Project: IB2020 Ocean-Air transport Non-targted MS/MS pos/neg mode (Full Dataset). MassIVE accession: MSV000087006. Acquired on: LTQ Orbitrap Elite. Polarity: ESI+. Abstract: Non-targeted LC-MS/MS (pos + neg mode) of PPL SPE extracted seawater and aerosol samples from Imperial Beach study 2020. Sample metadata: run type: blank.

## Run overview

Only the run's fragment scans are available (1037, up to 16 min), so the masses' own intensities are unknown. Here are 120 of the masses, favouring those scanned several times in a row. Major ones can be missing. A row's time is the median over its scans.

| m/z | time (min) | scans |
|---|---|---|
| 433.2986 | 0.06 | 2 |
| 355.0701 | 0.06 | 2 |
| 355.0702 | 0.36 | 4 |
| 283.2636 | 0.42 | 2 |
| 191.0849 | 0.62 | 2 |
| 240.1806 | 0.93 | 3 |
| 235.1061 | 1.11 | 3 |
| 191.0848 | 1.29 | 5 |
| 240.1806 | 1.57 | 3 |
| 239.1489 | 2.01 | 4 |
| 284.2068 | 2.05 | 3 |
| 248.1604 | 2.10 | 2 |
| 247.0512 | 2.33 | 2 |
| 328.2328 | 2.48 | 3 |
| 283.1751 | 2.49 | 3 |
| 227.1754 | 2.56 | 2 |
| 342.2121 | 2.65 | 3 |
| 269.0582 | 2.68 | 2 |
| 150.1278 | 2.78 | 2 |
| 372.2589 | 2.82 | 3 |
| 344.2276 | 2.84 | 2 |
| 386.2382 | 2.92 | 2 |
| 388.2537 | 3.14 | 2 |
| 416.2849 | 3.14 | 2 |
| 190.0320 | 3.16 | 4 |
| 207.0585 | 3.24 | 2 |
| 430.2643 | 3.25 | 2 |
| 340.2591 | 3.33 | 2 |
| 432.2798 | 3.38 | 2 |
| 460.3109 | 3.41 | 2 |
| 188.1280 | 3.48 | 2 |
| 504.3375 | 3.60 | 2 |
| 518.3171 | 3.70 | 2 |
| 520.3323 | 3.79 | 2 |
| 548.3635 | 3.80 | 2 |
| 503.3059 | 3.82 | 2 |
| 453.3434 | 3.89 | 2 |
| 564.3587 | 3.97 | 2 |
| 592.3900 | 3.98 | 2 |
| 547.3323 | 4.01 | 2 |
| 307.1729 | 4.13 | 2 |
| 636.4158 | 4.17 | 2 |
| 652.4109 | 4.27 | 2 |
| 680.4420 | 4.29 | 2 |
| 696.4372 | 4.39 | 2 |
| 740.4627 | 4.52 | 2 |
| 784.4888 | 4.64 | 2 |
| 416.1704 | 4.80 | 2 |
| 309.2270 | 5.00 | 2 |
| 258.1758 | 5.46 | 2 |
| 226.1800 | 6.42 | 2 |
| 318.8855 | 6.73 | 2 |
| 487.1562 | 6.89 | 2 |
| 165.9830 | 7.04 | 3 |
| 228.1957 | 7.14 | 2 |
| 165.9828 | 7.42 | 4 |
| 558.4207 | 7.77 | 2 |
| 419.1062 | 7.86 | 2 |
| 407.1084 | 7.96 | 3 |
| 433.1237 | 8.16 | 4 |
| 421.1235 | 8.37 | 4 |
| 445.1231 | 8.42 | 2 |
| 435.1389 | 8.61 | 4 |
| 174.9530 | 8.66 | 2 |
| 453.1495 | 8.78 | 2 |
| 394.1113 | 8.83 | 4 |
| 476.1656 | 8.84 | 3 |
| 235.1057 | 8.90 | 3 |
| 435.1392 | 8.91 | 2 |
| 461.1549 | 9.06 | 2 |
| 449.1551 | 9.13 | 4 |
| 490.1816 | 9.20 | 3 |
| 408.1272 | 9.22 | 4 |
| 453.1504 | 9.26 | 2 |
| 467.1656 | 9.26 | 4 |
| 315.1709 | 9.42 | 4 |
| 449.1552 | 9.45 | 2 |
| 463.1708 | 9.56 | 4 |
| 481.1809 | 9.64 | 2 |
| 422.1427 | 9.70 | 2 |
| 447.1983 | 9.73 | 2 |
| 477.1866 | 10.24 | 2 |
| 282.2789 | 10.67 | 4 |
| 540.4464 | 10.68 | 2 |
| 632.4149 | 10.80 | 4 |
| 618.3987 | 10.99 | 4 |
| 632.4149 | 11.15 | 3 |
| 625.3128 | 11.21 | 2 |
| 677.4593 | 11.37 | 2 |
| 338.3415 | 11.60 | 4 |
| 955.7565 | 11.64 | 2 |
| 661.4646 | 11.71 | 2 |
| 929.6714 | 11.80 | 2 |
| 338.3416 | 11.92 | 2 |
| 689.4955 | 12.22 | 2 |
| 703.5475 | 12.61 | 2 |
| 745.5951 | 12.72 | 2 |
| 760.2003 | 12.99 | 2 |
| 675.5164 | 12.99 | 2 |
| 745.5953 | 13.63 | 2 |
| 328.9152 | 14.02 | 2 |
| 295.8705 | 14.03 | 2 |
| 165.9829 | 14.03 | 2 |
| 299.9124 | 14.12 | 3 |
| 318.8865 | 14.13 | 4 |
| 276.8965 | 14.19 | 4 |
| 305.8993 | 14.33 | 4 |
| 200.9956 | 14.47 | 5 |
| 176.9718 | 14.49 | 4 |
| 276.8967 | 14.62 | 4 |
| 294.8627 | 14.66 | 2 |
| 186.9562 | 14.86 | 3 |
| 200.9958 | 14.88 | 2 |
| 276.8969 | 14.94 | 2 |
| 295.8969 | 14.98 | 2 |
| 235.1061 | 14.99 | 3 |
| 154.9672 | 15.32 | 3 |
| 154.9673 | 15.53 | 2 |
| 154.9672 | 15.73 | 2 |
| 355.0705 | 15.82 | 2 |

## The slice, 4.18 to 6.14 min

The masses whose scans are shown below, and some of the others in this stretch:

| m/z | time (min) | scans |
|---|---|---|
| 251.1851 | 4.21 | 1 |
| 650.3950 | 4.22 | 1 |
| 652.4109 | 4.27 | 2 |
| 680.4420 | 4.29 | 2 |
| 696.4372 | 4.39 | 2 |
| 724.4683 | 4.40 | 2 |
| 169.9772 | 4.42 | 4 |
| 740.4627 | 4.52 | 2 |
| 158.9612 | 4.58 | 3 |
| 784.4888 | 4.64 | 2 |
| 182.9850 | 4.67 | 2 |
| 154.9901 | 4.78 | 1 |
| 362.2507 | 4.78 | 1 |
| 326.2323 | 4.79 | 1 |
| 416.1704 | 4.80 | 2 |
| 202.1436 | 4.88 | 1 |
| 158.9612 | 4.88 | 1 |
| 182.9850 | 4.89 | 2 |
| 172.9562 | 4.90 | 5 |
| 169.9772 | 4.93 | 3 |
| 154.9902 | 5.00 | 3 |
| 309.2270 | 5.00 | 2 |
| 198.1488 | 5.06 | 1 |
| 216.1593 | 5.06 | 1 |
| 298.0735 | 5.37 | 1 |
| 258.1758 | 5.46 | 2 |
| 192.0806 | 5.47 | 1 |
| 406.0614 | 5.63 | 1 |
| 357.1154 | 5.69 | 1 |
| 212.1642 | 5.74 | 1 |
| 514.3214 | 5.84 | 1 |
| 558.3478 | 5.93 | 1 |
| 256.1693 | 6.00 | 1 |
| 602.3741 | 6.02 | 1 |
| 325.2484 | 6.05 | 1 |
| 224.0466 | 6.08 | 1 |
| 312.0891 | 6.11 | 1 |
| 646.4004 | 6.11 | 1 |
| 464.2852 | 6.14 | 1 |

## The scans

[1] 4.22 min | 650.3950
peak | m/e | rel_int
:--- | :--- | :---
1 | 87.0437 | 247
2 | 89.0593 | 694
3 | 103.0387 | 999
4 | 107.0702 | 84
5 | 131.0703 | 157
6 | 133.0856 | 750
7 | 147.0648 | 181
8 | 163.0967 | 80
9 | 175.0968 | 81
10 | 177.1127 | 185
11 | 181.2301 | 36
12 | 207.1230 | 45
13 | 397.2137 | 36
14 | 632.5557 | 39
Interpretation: C28H60NO15+; most likely C28H56O15 as [M+NH4]+. No structure assigned. Likely class: Carboxylic acids and derivatives.
Candidates for C28H56O15 [M+NH4]+, with the chance of each: CCOC(=O)COCCOCCOCCOCCOCCOCCOCCOCCOCCOCCOCCOCCO (in silico), p=6%; COC(=O)CCOCCOCCOCCOCCOCCOCCOCCOCCOCCOCCOCCOCCO, p=4%; none of these, p=90%
Assigned peaks: m/z 207.1230 C9H19O5+; m/z 175.0968 C8H15O4+; m/z 163.0967 C7H15O4+; m/z 147.0648 C6H11O4+; m/z 133.0856 C6H13O3+; m/z 131.0703 C6H11O3+; m/z 107.0702 C4H11O3+; m/z 103.0387 C4H7O3+; m/z 89.0593 C4H9O2+; m/z 87.0437 C4H7O2+

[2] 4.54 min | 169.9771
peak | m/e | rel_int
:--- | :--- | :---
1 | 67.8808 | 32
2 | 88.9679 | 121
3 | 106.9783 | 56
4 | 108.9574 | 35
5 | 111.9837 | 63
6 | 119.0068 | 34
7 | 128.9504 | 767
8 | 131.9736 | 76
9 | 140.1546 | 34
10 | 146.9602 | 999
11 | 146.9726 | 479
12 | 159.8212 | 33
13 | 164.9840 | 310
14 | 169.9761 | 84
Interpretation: Reads as inorganic or metal-containing ion.

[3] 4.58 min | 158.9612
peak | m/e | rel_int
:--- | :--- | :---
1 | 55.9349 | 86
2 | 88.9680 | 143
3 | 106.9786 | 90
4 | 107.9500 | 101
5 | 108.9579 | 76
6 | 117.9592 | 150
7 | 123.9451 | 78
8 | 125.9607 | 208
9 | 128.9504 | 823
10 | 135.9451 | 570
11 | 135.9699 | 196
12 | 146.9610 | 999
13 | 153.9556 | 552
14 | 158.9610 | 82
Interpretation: Reads as inorganic or metal-containing ion.

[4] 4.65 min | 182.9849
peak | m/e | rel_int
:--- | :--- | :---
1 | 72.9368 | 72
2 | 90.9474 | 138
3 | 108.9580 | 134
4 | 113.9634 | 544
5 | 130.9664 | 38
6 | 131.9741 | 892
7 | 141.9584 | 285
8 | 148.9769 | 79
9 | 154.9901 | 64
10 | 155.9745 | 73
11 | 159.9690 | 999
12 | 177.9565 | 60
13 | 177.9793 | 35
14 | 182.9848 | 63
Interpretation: Reads as inorganic or metal-containing ion.

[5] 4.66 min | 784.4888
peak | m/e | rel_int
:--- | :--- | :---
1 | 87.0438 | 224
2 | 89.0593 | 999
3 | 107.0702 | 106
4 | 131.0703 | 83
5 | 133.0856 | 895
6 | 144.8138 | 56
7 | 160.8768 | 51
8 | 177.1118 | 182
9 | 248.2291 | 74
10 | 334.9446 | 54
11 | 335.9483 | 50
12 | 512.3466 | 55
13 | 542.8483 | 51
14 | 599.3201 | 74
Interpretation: Likely HO-PEG17-OH, OCCOCCOCCOCCOCCOCCOCCOCCOCCOCCOCCOCCOCCOCCOCCOCCOCCO (C34H70O18, [M+NH4]+). Likely class: Organooxygen compounds.
Candidates for C34H70O18 [M+NH4]+, with the chance of each: HO-PEG17-OH, OCCOCCOCCOCCOCCOCCOCCOCCOCCOCCOCCOCCOCCOCCOCCOCCOCCO, p=85%; none of these, p=15%
Assigned peaks: m/z 177.1118 C8H17O4+ from *CCOCCOCCOCCO; m/z 133.0856 C6H13O3+ from *CCOCCOCCO; m/z 131.0703 C6H11O3+; m/z 107.0702 C4H11O3+ from *OCCOCCO; m/z 89.0593 C4H9O2+ from *CCOCCO; m/z 87.0438 C4H7O2+

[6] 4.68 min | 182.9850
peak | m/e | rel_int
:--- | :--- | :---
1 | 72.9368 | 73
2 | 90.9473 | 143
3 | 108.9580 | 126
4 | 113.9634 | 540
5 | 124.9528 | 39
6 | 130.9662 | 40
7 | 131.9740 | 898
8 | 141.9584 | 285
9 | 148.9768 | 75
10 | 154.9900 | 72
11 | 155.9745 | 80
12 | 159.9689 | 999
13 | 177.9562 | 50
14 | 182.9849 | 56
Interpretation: Reads as inorganic or metal-containing ion.

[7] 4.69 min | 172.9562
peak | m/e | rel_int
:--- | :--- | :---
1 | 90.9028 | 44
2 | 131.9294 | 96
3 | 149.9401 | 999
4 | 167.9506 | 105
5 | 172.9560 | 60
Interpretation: Reads as inorganic or metal-containing ion.

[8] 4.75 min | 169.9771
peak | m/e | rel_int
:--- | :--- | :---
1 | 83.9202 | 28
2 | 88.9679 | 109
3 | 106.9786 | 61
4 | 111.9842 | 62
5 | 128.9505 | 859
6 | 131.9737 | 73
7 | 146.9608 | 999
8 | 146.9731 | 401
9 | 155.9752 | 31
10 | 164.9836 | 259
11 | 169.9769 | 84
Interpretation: Reads as inorganic or metal-containing ion.

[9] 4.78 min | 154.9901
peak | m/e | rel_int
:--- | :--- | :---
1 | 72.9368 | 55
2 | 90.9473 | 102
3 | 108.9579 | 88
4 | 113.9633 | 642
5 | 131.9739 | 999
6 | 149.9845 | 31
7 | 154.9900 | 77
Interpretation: Reads as inorganic or metal-containing ion.

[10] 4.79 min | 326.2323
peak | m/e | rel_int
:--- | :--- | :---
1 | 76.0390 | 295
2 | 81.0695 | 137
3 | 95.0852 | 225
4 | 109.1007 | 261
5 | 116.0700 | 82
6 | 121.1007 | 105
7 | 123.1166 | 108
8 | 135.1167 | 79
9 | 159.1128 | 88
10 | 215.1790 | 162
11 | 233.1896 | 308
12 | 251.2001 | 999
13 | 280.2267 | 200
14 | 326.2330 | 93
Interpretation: Ion formula C18H32NO4+; adduct and structure open. Likely class: Carboxylic acids and derivatives.
Assigned peaks: m/z 326.2330 precursor; m/z 280.2267 C17H30NO2+ (CH2O2 lost); m/z 251.2001 C16H27O2+ (C2H5NO2 lost); m/z 233.1896 C16H25O+ (C2H7NO3 lost); m/z 215.1790 C16H23+; m/z 135.1167 C10H15+ (C8H17NO4 lost); m/z 123.1166 C9H15+; m/z 121.1007 C9H13+; m/z 116.0700 C5H10NO2+; m/z 109.1007 C8H13+; m/z 95.0852 C7H11+; m/z 81.0695 C6H9+; m/z 76.0390 C2H6NO2+

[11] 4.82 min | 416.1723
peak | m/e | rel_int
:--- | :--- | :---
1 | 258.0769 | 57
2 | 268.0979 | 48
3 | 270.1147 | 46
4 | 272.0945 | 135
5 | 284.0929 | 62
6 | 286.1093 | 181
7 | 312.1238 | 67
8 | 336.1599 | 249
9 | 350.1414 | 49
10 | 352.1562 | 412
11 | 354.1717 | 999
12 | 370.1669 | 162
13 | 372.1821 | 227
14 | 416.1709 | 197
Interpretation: C20H23FN5O4+; most likely C20H22FN5O4 as [M+H]+. No structure assigned.
Assigned peaks: m/z 416.1709 precursor; m/z 372.1821 C19H23FN5O2+ (CO2 lost); m/z 370.1669 C19H21FN5O2+ (CH2O2 lost); m/z 354.1717 C19H21FN5O+ (CH2O3 lost); m/z 352.1562 C19H19FN5O+ (CH2O2 + H2O lost); m/z 286.1093 C14H13FN5O+ (C6H10O3 lost); m/z 270.1147 C14H13FN5+ (C6H10O4 lost); m/z 258.0769 C12H9FN5O+ (C8H14O3 lost)

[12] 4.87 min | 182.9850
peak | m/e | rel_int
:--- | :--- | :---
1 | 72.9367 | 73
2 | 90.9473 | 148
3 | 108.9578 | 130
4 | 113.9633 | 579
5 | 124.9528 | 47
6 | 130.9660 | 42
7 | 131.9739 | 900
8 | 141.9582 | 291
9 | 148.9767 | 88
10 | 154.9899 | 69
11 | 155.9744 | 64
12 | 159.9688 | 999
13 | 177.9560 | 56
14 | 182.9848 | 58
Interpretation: Reads as inorganic or metal-containing ion.

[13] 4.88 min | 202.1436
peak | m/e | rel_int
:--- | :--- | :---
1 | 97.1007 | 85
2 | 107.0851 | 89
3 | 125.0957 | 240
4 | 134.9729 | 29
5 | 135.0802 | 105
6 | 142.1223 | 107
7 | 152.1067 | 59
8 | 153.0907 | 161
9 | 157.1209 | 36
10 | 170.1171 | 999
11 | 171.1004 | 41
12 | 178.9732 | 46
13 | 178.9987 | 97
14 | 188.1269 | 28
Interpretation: C10H20NO3+; most likely C10H19NO3 as [M+H]+. No structure assigned.
Candidates for C10H19NO3 [M+H]+, with the chance of each: methyl 9-amino-9-oxononanoate, COC(=O)CCCCCCCC(N)=O, p=42%; 10-amino-10-oxodecanoic acid, NC(=O)CCCCCCCCC(=O)O, p=3%; 8-amino-3,6-dimethyl-8-oxooctanoic acid, CC(CCC(C)CC(=O)O)CC(N)=O, p=3%; none of these, p=52%
Assigned peaks: m/z 171.1004 C9H15O3+ (CH5N lost); m/z 170.1171 C9H16NO2+ (CH4O lost); m/z 153.0907 C9H13O2+; m/z 152.1067 C9H14NO+; m/z 142.1223 C8H16NO+ (C2H4O2 lost); m/z 135.0802 C9H11O+; m/z 125.0957 C8H13O+ (C2H7NO2 lost); m/z 107.0851 C8H11+; m/z 97.1007 C7H13+ (C3H7NO3 lost)

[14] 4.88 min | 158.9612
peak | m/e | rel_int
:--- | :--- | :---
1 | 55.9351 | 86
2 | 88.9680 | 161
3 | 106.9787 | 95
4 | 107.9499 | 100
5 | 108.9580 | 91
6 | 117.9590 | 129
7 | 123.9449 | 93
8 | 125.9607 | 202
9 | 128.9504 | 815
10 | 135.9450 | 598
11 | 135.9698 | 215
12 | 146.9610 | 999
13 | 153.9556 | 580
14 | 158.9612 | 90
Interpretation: Reads as inorganic or metal-containing ion.

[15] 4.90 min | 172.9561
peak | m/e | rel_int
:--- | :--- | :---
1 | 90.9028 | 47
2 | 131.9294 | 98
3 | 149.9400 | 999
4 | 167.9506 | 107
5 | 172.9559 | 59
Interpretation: Reads as inorganic or metal-containing ion.

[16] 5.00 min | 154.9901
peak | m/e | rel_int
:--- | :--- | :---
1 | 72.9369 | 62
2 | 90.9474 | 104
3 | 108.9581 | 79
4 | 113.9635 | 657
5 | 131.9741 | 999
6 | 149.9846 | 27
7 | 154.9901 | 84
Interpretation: Reads as inorganic or metal-containing ion.

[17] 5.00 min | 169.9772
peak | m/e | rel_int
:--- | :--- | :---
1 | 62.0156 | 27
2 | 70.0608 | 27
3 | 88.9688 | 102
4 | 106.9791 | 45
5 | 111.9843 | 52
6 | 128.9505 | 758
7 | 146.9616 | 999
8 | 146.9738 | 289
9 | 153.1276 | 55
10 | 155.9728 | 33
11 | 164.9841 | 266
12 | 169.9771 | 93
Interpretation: Reads as inorganic or metal-containing ion.

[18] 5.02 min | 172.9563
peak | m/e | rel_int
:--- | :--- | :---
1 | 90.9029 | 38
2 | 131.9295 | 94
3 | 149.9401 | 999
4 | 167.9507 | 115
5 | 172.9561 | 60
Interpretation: Reads as inorganic or metal-containing ion.

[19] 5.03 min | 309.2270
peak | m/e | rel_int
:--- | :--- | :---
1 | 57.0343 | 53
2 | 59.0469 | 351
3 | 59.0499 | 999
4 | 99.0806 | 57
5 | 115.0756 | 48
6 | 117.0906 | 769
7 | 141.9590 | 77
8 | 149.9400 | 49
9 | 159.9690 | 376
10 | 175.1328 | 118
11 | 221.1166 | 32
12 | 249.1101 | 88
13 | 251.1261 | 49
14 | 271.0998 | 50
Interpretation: [M+H]+ of C15H32O6; a weak lead is PPG (5), CC(O)COC(C)COC(C)COC(C)COC(C)CO or something close to it. Likely class: Organooxygen compounds. This scan alone may not settle the call.
Candidates for C15H32O6 [M+H]+, with the chance of each: PPG (5), CC(O)COC(C)COC(C)COC(C)COC(C)CO, p=39%; CC(O)COC(C)COCC(C)OCC(C)OCC(C)O, p=8%; CC(O)COCC(C)OC(C)COCC(C)OC(C)CO, p=3%; none of these, p=50%
Assigned peaks: m/z 175.1328 C9H19O3+ (C6H14O3 lost); m/z 117.0906 C6H13O2+ (C9H20O4 lost); m/z 115.0756 C6H11O2+; m/z 99.0806 C6H11O+; m/z 59.0499 C3H7O+; m/z 57.0343 C3H5O+

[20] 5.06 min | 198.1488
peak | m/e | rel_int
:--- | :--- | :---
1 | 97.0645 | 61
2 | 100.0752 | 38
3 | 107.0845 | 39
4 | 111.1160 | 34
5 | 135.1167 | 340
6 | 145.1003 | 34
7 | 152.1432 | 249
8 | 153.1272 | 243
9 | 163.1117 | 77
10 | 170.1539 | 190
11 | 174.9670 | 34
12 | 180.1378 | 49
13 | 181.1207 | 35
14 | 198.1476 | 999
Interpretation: Ion formula C11H20NO2+; adduct and structure open.
Assigned peaks: m/z 198.1476 precursor; m/z 180.1378 C11H18NO+ (H2O lost); m/z 170.1539 C10H20NO+ (CO lost); m/z 163.1117 C11H15O+ (H2O + NH3 lost); m/z 153.1272 C10H17O+ (CH3NO lost); m/z 152.1432 C10H18N+ (CH2O2 lost); m/z 145.1003 C11H13+ (2 H2O + NH3 lost); m/z 135.1167 C10H15+ (CH5NO2 lost); m/z 111.1160 C8H15+ (C3H5NO2 lost); m/z 107.0845 C8H11+ (C3H9NO2 lost); m/z 100.0752 C5H10NO+ (C6H10O lost); m/z 97.0645 C6H9O+ (C5H11NO lost)

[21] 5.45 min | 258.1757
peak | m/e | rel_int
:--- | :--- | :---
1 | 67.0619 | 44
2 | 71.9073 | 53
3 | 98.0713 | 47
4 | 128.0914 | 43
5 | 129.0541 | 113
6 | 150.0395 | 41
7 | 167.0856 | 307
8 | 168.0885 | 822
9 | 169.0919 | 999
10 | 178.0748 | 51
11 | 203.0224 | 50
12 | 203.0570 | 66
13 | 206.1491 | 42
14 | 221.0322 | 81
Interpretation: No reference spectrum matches. Formula: undetermined.

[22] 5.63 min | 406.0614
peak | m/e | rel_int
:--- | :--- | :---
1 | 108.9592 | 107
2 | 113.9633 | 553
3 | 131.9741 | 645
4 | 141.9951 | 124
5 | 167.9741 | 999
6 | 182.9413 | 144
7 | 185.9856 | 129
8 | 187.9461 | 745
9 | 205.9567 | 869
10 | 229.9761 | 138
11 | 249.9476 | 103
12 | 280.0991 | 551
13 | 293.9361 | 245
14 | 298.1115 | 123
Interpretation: Reads as inorganic or metal-containing ion.

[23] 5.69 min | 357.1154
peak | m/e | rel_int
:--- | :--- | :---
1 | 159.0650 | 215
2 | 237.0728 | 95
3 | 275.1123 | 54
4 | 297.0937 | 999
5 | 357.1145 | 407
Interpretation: C14H22NaO9+; most likely C14H22O9 as [M+Na]+. No structure assigned.
Candidates for C14H22O9 [M+Na]+, with the chance of each: [2-acetyloxy-3-(2,3-diacetyloxypropoxy)propyl] acetate, CC(=O)OCC(COCC(COC(C)=O)OC(C)=O)OC(C)=O, p=43%; CC(=O)OCC(COC(C)=O)OCC(COC(C)=O)OC(C)=O, p=13%; CC(=O)OCC(COC(C)=O)OC(COC(C)=O)COC(C)=O, p=9%; none of these, p=35%
Assigned peaks: m/z 357.1145 precursor; m/z 297.0937 C12H18NaO7+ (C2H4O2 lost); m/z 275.1123 C12H19O7+ (C2H3NaO2 lost); m/z 237.0728 C10H14NaO5+ (C4H8O4 lost); m/z 159.0650 C7H11O4+ (C7H11NaO5 lost)

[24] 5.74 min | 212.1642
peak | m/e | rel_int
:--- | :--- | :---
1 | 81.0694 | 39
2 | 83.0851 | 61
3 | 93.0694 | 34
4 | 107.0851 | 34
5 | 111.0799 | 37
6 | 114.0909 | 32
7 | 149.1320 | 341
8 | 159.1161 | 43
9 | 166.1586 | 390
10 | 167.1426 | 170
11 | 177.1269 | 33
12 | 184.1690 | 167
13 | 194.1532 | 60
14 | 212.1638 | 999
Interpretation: Ion formula C12H22NO2+; adduct and structure open.
Assigned peaks: m/z 212.1638 precursor; m/z 194.1532 C12H20NO+ (H2O lost); m/z 184.1690 C11H22NO+ (CO lost); m/z 177.1269 C12H17O+ (H2O + NH3 lost); m/z 167.1426 C11H19O+ (CH3NO lost); m/z 166.1586 C11H20N+ (CH2O2 lost); m/z 159.1161 C12H15+ (2 H2O + NH3 lost); m/z 149.1320 C11H17+ (CH5NO2 lost); m/z 114.0909 C6H12NO+ (C6H10O lost); m/z 111.0799 C7H11O+ (C5H11NO lost); m/z 107.0851 C8H11+ (C4H11NO2 lost); m/z 93.0694 C7H9+ (C5H13NO2 lost); m/z 83.0851 C6H11+ (C6H11NO2 lost); m/z 81.0694 C6H9+ (C6H13NO2 lost)

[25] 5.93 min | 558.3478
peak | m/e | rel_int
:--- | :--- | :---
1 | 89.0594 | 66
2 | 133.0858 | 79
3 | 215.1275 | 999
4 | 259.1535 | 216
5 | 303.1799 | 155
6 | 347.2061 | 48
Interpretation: C25H52NO12+; most likely C25H48O12 as [M+NH4]+. No structure assigned.
Candidates for C25H48O12 [M+NH4]+, with the chance of each: O=C(O)CCCCCCCC(=O)OCCOCCOCCOCCOCCOCCOCCOCCO (in silico), p=13%; O=C(CCCCCCCC(=O)OCCOCCOCCOCCO)OCCOCCOCCOCCO (in silico), p=9%; none of these, p=78%
Assigned peaks: m/z 303.1799 C15H27O6+; m/z 259.1535 C13H23O5+; m/z 215.1275 C11H19O4+; m/z 133.0858 C6H13O3+; m/z 89.0594 C4H9O2+

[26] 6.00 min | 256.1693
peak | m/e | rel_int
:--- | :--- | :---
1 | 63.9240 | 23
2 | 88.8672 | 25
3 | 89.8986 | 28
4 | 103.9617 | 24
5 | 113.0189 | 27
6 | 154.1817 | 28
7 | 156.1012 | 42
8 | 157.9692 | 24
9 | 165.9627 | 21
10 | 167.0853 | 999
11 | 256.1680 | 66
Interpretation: Ion formula C17H22NO+; adduct and structure open. Likely class: Benzene and substituted derivatives.
Assigned peaks: m/z 256.1680 precursor; m/z 167.0853 C13H11+ (C4H11NO lost)

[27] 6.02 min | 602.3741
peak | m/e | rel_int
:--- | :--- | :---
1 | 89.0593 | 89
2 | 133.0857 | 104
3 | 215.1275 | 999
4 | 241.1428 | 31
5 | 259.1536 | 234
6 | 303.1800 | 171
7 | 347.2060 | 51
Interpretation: C27H56NO13+; most likely C27H52O13 as [M+NH4]+. No structure assigned.
Candidates for C27H52O13 [M+NH4]+, with the chance of each: O=C(O)CCCCCCCC(=O)OCCOCCOCCOCCOCCOCCOCCOCCOCCO (in silico), p=15%; O=C(CCCCCCCC(=O)OCCOCCOCCOCCOCCO)OCCOCCOCCOCCO (in silico), p=7%; none of these, p=78%
Assigned peaks: m/z 303.1800 C15H27O6+; m/z 259.1536 C13H23O5+; m/z 215.1275 C11H19O4+; m/z 133.0857 C6H13O3+; m/z 89.0593 C4H9O2+

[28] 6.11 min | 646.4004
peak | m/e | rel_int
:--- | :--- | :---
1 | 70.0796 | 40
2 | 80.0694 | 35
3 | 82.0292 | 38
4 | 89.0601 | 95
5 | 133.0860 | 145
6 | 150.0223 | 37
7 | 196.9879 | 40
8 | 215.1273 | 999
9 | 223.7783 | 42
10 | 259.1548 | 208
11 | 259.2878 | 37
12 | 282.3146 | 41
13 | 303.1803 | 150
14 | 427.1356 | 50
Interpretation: C29H60NO14+; most likely C29H56O14 as [M+NH4]+. No structure assigned.
Candidates for C29H56O14 [M+NH4]+, with the chance of each: O=C(O)CCCCCCCC(=O)OCCOCCOCCOCCOCCOCCOCCOCCOCCOCCO (in silico), p=16%; none of these, p=84%
Assigned peaks: m/z 303.1803 C15H27O6+; m/z 282.3146 C19H40N+; m/z 215.1273 C11H19O4+; m/z 133.0860 C6H13O3+; m/z 89.0601 C4H9O2+

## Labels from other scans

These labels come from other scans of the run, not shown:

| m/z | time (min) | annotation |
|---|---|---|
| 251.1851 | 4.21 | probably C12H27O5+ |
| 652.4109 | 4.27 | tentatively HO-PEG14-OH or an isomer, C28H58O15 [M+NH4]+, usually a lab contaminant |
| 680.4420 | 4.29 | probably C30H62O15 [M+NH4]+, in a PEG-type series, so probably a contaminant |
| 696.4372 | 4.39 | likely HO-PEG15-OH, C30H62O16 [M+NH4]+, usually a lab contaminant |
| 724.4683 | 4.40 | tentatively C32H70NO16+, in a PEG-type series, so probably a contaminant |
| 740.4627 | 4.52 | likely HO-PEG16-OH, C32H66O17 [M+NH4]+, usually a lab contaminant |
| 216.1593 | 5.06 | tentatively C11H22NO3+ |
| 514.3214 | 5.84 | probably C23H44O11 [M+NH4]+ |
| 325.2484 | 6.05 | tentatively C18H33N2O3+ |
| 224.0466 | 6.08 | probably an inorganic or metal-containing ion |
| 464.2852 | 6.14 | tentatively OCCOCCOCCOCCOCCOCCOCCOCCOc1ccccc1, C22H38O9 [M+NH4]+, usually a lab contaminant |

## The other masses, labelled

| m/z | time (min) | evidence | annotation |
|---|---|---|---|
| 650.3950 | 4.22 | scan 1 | probably C28H56O15 [M+NH4]+ |
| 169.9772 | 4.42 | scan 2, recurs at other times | probably an inorganic or metal-containing ion (perhaps background, or a peak's tail) |
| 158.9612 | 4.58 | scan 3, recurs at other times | probably an inorganic or metal-containing ion (perhaps background, or a peak's tail) |
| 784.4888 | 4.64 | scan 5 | likely HO-PEG17-OH, C34H70O18 [M+NH4]+, usually a lab contaminant |
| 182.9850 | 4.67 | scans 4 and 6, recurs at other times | probably an inorganic or metal-containing ion (perhaps background, or a peak's tail) |
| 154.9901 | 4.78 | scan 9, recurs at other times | probably an inorganic or metal-containing ion (perhaps background, or a peak's tail) |
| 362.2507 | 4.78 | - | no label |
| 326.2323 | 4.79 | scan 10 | C18H32NO4+ |
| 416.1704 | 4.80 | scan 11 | probably C20H22FN5O4 [M+H]+ |
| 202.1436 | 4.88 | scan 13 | probably C10H19NO3 [M+H]+ |
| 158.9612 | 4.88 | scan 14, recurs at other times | probably an inorganic or metal-containing ion (perhaps background, or a peak's tail) |
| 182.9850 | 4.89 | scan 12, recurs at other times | probably an inorganic or metal-containing ion (perhaps background, or a peak's tail) |
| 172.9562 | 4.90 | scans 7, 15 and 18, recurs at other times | probably an inorganic or metal-containing ion (perhaps background, or a peak's tail) |
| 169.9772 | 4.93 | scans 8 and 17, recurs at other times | probably an inorganic or metal-containing ion (perhaps background, or a peak's tail) |
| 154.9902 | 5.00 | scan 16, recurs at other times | probably an inorganic or metal-containing ion (perhaps background, or a peak's tail) |
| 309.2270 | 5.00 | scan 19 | tentatively PPG (5) or an isomer, C15H32O6 [M+H]+, usually a lab contaminant |
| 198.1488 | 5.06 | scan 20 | C11H20NO2+ |
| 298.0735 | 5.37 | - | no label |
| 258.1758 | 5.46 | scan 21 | no label |
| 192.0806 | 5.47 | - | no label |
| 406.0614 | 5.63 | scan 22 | probably an inorganic or metal-containing ion |
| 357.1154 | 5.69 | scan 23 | probably C14H22O9 [M+Na]+ |
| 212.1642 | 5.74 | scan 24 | C12H22NO2+ |
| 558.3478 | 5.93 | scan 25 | probably C25H48O12 [M+NH4]+ |
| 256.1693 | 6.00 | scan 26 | C17H22NO+ |
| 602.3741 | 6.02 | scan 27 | probably C27H52O13 [M+NH4]+ |
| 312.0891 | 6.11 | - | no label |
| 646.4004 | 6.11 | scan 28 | probably C29H56O14 [M+NH4]+ |